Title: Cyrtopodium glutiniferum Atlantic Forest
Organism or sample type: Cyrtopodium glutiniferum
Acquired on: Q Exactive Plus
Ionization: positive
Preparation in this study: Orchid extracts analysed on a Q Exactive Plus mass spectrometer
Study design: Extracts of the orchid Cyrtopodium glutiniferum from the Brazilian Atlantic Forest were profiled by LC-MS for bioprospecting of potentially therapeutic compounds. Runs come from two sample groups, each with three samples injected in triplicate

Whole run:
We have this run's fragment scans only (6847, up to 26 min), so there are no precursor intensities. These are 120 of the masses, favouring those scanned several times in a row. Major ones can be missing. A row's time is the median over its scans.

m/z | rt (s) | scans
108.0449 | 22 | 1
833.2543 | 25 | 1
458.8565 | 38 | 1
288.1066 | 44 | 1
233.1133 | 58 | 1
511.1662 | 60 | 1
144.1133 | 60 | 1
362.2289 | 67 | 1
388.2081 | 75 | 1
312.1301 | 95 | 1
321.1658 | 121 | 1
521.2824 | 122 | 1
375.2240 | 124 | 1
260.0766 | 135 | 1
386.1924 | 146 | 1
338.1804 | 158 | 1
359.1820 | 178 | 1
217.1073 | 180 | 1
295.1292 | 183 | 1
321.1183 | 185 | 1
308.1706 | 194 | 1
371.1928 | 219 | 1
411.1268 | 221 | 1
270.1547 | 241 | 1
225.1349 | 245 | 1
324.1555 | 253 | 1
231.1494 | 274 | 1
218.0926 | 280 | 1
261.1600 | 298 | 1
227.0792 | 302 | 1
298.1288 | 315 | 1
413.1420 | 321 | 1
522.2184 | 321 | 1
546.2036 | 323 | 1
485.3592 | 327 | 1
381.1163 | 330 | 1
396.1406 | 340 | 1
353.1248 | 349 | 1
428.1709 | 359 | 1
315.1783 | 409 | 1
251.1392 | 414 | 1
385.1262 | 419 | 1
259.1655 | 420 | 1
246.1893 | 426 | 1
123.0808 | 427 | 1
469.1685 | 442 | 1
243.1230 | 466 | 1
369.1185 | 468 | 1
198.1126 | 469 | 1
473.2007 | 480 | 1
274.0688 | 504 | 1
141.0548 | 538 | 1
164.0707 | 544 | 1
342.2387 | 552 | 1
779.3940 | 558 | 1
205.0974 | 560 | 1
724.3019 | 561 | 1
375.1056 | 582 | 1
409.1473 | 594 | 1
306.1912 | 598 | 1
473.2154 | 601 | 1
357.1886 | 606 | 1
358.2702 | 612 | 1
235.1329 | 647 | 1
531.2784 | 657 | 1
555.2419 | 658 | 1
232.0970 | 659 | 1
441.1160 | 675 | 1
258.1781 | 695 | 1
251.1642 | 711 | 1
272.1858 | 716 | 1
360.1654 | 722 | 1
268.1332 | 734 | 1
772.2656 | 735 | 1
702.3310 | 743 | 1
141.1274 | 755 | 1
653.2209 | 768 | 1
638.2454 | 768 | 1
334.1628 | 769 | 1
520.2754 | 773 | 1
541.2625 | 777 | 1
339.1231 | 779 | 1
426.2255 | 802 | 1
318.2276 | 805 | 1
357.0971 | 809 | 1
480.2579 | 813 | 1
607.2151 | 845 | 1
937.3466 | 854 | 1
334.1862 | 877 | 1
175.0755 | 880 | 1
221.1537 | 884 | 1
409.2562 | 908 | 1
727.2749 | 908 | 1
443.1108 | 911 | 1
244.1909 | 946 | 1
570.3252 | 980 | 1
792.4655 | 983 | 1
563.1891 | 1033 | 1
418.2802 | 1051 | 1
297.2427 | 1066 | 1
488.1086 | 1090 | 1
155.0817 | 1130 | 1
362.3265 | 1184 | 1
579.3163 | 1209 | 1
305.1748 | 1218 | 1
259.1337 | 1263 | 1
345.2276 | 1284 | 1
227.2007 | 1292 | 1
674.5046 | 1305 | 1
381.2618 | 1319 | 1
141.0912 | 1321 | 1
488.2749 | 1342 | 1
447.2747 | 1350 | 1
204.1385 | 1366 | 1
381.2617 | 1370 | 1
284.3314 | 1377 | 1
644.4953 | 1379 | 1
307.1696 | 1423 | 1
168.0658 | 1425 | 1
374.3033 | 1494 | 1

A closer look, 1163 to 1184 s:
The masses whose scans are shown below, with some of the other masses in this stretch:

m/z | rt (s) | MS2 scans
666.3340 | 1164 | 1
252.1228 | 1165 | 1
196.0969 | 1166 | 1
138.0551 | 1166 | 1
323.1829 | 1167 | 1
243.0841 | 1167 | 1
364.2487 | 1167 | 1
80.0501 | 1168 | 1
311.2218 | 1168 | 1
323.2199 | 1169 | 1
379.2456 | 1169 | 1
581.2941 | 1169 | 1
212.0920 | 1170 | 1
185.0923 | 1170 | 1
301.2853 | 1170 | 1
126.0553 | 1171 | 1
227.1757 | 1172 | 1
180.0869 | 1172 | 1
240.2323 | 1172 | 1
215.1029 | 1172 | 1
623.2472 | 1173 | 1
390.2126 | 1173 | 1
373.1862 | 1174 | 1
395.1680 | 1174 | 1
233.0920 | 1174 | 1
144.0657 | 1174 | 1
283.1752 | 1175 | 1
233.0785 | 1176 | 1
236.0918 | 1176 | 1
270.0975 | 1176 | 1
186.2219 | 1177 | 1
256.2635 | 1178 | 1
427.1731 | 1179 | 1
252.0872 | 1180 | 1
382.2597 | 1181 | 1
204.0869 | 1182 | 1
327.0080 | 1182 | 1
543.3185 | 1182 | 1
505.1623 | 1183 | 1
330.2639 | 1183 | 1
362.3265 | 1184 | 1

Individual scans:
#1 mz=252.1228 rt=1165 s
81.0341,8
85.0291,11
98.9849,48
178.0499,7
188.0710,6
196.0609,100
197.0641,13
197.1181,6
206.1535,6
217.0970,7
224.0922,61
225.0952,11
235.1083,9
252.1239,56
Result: [M+H]+ of C13H17NO4; best candidate, uncertain: CCOC(=O)c1cc(C(=O)OCC)c(C)nc1C.
Chance of each structure for C13H17NO4 [M+H]+:
CCOC(=O)c1cc(C(=O)OCC)c(C)nc1C: 0.67
not listed: 0.33
Peaks:
81.0341: C5H5O+
85.0291: C4H5O2+
178.0499: C9H8NO3+
188.0710: C11H10NO2+
196.0609: C9H10NO4+
197.1181: C11H17O3+
224.0922: C11H14NO4+
252.1239: precursor

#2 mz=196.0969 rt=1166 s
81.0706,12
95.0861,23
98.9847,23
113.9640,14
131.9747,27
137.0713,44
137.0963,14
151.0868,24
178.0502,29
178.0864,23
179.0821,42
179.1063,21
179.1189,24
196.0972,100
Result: Tentative composition C10H14NO3+. The call may need more than this one scan.

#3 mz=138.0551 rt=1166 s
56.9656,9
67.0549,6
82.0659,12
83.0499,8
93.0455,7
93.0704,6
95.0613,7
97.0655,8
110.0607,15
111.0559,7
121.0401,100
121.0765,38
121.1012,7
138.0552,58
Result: Tentative composition C7H8NO2+. Much of the strong signal is not assigned to this ion.

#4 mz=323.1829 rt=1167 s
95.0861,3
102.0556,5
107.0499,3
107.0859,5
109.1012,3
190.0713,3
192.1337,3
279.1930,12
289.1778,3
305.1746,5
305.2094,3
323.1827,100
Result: Losses from the precursor: CO2 to 279.1930. Fragments with one fitting formula: 109.1012 C8H13+, 107.0859 C8H11+, 107.0499 C7H7O+, 102.0556 C4H8NO2+, 95.0861 C7H11+.

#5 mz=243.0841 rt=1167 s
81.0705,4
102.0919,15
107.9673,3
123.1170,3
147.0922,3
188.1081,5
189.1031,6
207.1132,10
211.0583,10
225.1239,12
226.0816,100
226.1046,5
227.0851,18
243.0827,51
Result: Losses from the precursor: CH4O to 211.0583.

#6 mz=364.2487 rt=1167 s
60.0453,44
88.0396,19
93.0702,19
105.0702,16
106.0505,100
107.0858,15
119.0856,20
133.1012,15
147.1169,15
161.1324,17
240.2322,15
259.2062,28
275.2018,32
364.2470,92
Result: Fragments with one fitting formula: 119.0856 C9H11+, 107.0858 C8H11+, 106.0505 C3H8NO3+, 105.0702 C8H9+, 93.0702 C7H9+, 88.0396 C3H6NO2+.

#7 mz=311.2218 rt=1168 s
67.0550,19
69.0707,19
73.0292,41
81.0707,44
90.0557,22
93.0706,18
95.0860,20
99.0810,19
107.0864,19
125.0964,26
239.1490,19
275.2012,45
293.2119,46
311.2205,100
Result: Losses from the precursor: H2O to 293.2119, 2 H2O to 275.2012. Fragments with one fitting formula: 125.0964 C8H13O+, 107.0864 C8H11+, 99.0810 C6H11O+, 95.0860 C7H11+, 93.0706 C7H9+, 90.0557 C3H8NO2+, 81.0707 C6H9+, 67.0550 C5H7+.

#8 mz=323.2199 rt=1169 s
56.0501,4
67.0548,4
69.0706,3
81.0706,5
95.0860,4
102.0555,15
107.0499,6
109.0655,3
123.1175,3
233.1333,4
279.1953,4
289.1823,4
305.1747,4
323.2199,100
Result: Tentative composition C17H32NaO4+. The call may need more than this one scan.

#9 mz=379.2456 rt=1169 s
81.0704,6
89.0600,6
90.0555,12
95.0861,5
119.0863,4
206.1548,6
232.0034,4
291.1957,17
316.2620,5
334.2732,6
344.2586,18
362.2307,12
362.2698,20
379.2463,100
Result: Ion formula C20H36NaO5+; adduct and structure open. Another ion of the same compound would help confirm this.

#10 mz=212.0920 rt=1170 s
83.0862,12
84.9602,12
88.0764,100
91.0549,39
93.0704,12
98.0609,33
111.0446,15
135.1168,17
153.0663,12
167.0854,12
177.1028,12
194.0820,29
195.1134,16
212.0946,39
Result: Ion formula C10H14NO4+; adduct and structure open.
Peaks:
83.0862: C6H11+
88.0764: C4H10NO+
91.0549: C7H7+
93.0704: C7H9+
98.0609: C5H8NO+
111.0446: C6H7O2+
194.0820: C10H12NO3+
212.0946: precursor

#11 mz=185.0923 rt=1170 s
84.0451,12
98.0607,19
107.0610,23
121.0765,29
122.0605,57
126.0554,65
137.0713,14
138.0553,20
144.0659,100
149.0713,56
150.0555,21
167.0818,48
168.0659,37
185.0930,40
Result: Ion formula C8H13N2O3+; adduct and structure open.
Peaks:
84.0451: C4H6NO+
98.0607: C5H8NO+
107.0610: C6H7N2+
121.0765: C7H9N2+
122.0605: C7H8NO+
126.0554: C6H8NO2+
137.0713: C7H9N2O+
138.0553: C7H8NO2+
144.0659: C6H10NO3+
149.0713: C8H9N2O+
150.0555: C8H8NO2+
167.0818: C8H11N2O2+
168.0659: C8H10NO3+
185.0930: precursor

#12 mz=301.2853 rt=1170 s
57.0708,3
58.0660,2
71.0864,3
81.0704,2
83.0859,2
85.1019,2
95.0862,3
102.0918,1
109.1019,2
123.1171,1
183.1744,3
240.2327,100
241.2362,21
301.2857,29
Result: [M+H]+ of C17H36N2O2; probably lauramidopropyl dimethylamine oxide, CCCCCCCCCCCC(=O)NCCC[N+](C)(C)[O-] or a near isomer.
Peaks:
240.2327: C15H30NO+
301.2857: precursor

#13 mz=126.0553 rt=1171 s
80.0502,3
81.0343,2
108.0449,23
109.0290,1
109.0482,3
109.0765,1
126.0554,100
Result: Ion formula C6H8NO2+; adduct and structure open.
Peaks:
80.0502: C5H6N+
81.0343: C5H5O+
108.0449: C6H6NO+
109.0290: C6H5O2+
126.0554: precursor

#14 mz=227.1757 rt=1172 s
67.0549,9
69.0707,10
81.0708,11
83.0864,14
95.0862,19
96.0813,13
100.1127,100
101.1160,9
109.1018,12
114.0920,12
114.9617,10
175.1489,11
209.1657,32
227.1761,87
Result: Likely formula C12H22N2O2 ([M+H]+, ion C12H23N2O2+).
Chance of each structure for C12H22N2O2 [M+H]+:
1,8-diazacyclotetradecane-2,7-dione, O=C1CCCCC(=O)NCCCCCCN1: 0.10
not listed: 0.90
Peaks:
67.0549: C5H7+
69.0707: C5H9+
81.0708: C6H9+
83.0864: C6H11+
95.0862: C7H11+
96.0813: C6H10N+
100.1127: C6H14N+
109.1018: C8H13+
114.0920: C6H12NO+
209.1657: C12H21N2O+
227.1761: precursor

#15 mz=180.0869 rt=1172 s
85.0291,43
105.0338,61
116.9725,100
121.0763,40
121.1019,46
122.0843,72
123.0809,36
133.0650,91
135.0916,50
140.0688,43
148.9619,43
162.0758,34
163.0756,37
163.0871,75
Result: Likely formula C6H13NO5 ([M+H]+, ion C6H14NO5+). Much of the strong signal is not assigned to this ion.

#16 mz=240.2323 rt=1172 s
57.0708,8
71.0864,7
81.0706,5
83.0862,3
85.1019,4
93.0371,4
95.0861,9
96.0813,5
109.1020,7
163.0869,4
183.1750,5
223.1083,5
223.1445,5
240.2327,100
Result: Likely formula C15H29NO ([M+H]+, ion C15H30NO+).
Peaks:
57.0708: C4H9+
71.0864: C5H11+
81.0706: C6H9+
83.0862: C6H11+
85.1019: C6H13+
95.0861: C7H11+
96.0813: C6H10N+
109.1020: C8H13+
183.1750: C12H23O+
240.2327: precursor

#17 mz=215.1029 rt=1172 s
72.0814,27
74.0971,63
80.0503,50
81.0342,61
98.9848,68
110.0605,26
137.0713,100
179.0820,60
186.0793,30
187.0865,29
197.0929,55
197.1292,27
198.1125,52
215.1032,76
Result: Likely formula C9H14N2O4 ([M+H]+, ion C9H15N2O4+).
Chance of each structure for C9H14N2O4 [M+H]+:
1-(5-methylpyrazin-2-yl)butane-1,2,3,4-tetrol, Cc1cnc(C(O)C(O)C(O)CO)cn1: 0.07
1-(6-methylpyrazin-2-yl)butane-1,2,3,4-tetrol, Cc1cncc(C(O)C(O)C(O)CO)n1: 0.07
not listed: 0.86
Peaks:
72.0814: C4H10N+
74.0971: C4H12N+
80.0503: C5H6N+
81.0342: C5H5O+
110.0605: C6H8NO+
137.0713: C7H9N2O+
179.0820: C9H11N2O2+
197.0929: C9H13N2O3+
215.1032: precursor

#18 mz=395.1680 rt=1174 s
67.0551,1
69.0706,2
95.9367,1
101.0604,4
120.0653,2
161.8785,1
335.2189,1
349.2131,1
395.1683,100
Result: Ion formula C18H28NaO8+; adduct and structure open. This scan alone may not settle the call.
Peaks:
67.0551: C5H7+
69.0706: C5H9+
101.0604: C5H9O2+
395.1683: precursor

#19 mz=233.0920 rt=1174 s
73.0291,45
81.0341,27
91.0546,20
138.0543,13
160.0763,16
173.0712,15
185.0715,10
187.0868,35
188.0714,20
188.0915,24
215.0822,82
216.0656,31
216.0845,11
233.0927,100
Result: Ion formula C12H13N2O3+; adduct and structure open.
Peaks:
73.0291: C3H5O2+
81.0341: C5H5O+
91.0546: C7H7+
160.0763: C10H10NO+
173.0712: C10H9N2O+
185.0715: C11H9N2O+
187.0868: C11H11N2O+
188.0714: C11H10NO2+
215.0822: C12H11N2O2+
216.0656: C12H10NO3+
233.0927: precursor

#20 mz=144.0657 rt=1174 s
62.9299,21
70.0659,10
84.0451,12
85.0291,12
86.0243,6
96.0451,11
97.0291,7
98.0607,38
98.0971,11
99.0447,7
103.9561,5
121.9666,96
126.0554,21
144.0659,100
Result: Ion formula C6H10NO3+; adduct and structure open.

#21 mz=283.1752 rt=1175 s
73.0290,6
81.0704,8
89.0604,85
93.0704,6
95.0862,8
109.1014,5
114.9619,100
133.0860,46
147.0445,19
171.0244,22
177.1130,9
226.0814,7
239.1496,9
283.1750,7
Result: Tentative composition C12H27O7+.

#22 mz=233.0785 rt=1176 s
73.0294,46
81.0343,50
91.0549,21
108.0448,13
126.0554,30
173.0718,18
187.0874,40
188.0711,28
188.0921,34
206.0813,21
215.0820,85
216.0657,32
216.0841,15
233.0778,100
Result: Fragments with one fitting formula: 126.0554 C6H8NO2+, 108.0448 C6H6NO+, 91.0549 C7H7+. Possible markers: 91.0549 (benzyl or tropylium).

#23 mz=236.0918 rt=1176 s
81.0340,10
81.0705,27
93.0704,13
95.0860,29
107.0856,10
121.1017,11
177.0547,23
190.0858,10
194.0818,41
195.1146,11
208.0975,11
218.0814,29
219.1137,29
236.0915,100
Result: Ion formula C12H14NO4+; adduct and structure open.
Peaks:
81.0340: C5H5O+
81.0705: C6H9+
93.0704: C7H9+
95.0860: C7H11+
107.0856: C8H11+
121.1017: C9H13+
177.0547: C10H9O3+
194.0818: C10H12NO3+
208.0975: C11H14NO3+
218.0814: C12H12NO3+
236.0915: precursor

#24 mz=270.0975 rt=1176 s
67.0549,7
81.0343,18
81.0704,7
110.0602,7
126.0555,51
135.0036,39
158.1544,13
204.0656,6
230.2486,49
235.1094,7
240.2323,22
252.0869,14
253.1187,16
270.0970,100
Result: Tentative composition C12H16NO6+. The call may need more than this one scan.

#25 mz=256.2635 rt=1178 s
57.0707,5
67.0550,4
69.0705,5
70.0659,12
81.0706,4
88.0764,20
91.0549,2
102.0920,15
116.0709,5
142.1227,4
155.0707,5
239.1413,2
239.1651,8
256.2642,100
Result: Tentative composition C16H34NO+. Another ion of the same compound would help confirm this.
Peaks:
57.0707: C4H9+
67.0550: C5H7+
69.0705: C5H9+
70.0659: C4H8N+
81.0706: C6H9+
88.0764: C4H10NO+
102.0920: C5H12NO+
142.1227: C8H16NO+
256.2642: precursor

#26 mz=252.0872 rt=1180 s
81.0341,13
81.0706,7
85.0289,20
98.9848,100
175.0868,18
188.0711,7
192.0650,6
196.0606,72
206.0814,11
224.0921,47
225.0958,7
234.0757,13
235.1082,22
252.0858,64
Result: Losses from the precursor: CO to 224.0921, CH2O2 to 206.0814. Fragments with one fitting formula: 85.0289 C4H5O2+, 81.0706 C6H9+, 81.0341 C5H5O+.

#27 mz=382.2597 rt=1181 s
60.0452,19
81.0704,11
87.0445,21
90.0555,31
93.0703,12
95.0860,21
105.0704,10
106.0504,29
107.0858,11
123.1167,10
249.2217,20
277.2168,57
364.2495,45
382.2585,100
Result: Likely formula C21H35NO5 ([M+H]+, ion C21H36NO5+). Likely class: Carboxylic acids and derivatives. This scan alone may not settle the call.
Peaks:
60.0452: C2H6NO+
81.0704: C6H9+
87.0445: C4H7O2+
90.0555: C3H8NO2+
93.0703: C7H9+
95.0860: C7H11+
105.0704: C8H9+
106.0504: C3H8NO3+
107.0858: C8H11+
123.1167: C9H15+
249.2217: C17H29O+
277.2168: C18H29O2+
364.2495: C21H34NO4+
382.2585: precursor

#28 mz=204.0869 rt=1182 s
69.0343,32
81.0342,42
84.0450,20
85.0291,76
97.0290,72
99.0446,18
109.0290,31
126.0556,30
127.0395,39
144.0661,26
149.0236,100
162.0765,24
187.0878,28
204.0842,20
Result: Ion formula C8H14NO5+; adduct and structure open.
Peaks:
69.0343: C4H5O+
81.0342: C5H5O+
84.0450: C4H6NO+
85.0291: C4H5O2+
97.0290: C5H5O2+
99.0446: C5H7O2+
109.0290: C6H5O2+
126.0556: C6H8NO2+
127.0395: C6H7O3+
144.0661: C6H10NO3+
162.0765: C6H12NO4+

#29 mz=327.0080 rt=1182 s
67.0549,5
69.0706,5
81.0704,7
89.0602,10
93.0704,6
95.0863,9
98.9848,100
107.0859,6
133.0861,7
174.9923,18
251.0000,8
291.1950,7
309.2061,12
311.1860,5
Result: Tentative composition C9H19Cl3O4P+. This scan alone may not settle the call.

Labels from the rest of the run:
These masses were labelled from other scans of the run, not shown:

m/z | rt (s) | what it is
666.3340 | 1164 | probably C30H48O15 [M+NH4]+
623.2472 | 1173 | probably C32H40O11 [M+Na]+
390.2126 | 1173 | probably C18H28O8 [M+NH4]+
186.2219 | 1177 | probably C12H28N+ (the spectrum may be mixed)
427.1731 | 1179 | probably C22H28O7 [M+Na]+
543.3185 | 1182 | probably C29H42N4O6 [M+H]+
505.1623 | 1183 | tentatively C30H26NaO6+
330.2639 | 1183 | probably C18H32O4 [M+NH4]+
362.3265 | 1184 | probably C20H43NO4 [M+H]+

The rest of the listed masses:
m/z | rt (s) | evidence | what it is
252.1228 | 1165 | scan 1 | tentatively CCOC(=O)c1cc(C(=O)OCC)c(C)nc1C, C13H17NO4 [M+H]+
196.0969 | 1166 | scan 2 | tentatively C10H14NO3+
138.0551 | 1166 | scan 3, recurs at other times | tentatively C7H8NO2+ (the spectrum may be mixed) (perhaps background, or a peak's tail)
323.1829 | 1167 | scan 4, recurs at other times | unknown (perhaps background, or a peak's tail)
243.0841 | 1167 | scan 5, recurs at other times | unknown (perhaps background, or a peak's tail)
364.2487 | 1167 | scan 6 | unknown
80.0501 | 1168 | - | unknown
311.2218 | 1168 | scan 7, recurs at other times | unknown (perhaps background, or a peak's tail)
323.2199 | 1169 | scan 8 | tentatively C17H32NaO4+
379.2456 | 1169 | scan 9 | probably C20H36NaO5+
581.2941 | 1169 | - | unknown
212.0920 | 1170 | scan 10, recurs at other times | C10H14NO4+ (perhaps background, or a peak's tail)
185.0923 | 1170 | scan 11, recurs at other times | C8H13N2O3+ (perhaps background, or a peak's tail)
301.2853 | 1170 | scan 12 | likely lauramidopropyl dimethylamine oxide or an isomer, C17H36N2O2 [M+H]+, usually a lab contaminant
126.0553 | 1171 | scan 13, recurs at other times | C6H8NO2+ (perhaps background, or a peak's tail)
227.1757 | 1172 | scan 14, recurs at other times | probably C12H22N2O2 [M+H]+ (perhaps background, or a peak's tail)
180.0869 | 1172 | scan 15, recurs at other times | probably C6H13NO5 [M+H]+ (the spectrum may be mixed) (perhaps background, or a peak's tail)
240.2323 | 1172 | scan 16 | probably C15H29NO [M+H]+
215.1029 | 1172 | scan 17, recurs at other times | probably C9H14N2O4 [M+H]+ (perhaps background, or a peak's tail)
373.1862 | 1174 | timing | probably [M+H]+ of the molecule that gives 390.2126 (C18H28O8)
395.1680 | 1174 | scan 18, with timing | probably [M+Na]+ of the molecule that gives 390.2126 (C18H28O8)
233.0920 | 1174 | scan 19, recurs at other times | C12H13N2O3+ (perhaps background, or a peak's tail)
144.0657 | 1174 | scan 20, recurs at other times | probably C6H10NO3+ (perhaps background, or a peak's tail)
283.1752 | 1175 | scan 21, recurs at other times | tentatively C12H27O7+ (perhaps background, or a peak's tail)
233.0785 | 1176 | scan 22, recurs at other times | unknown (perhaps background, or a peak's tail)
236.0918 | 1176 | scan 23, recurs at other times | C12H14NO4+ (perhaps background, or a peak's tail)
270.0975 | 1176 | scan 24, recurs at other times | tentatively C12H16NO6+ (perhaps background, or a peak's tail)
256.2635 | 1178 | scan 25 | tentatively C16H34NO+
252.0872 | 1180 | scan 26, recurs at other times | unknown (perhaps background, or a peak's tail)
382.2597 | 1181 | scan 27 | probably C21H35NO5 [M+H]+
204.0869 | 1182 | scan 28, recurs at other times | C8H14NO5+ (perhaps background, or a peak's tail)
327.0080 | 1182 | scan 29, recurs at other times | tentatively C9H19Cl3O4P+ (perhaps background, or a peak's tail)

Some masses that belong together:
- At 1173 s, 3 masses probably come from one molecule, C18H28O8: 390.2126 [M+NH4]+, 373.1862 [M+H]+ and 395.1680 [M+Na]+.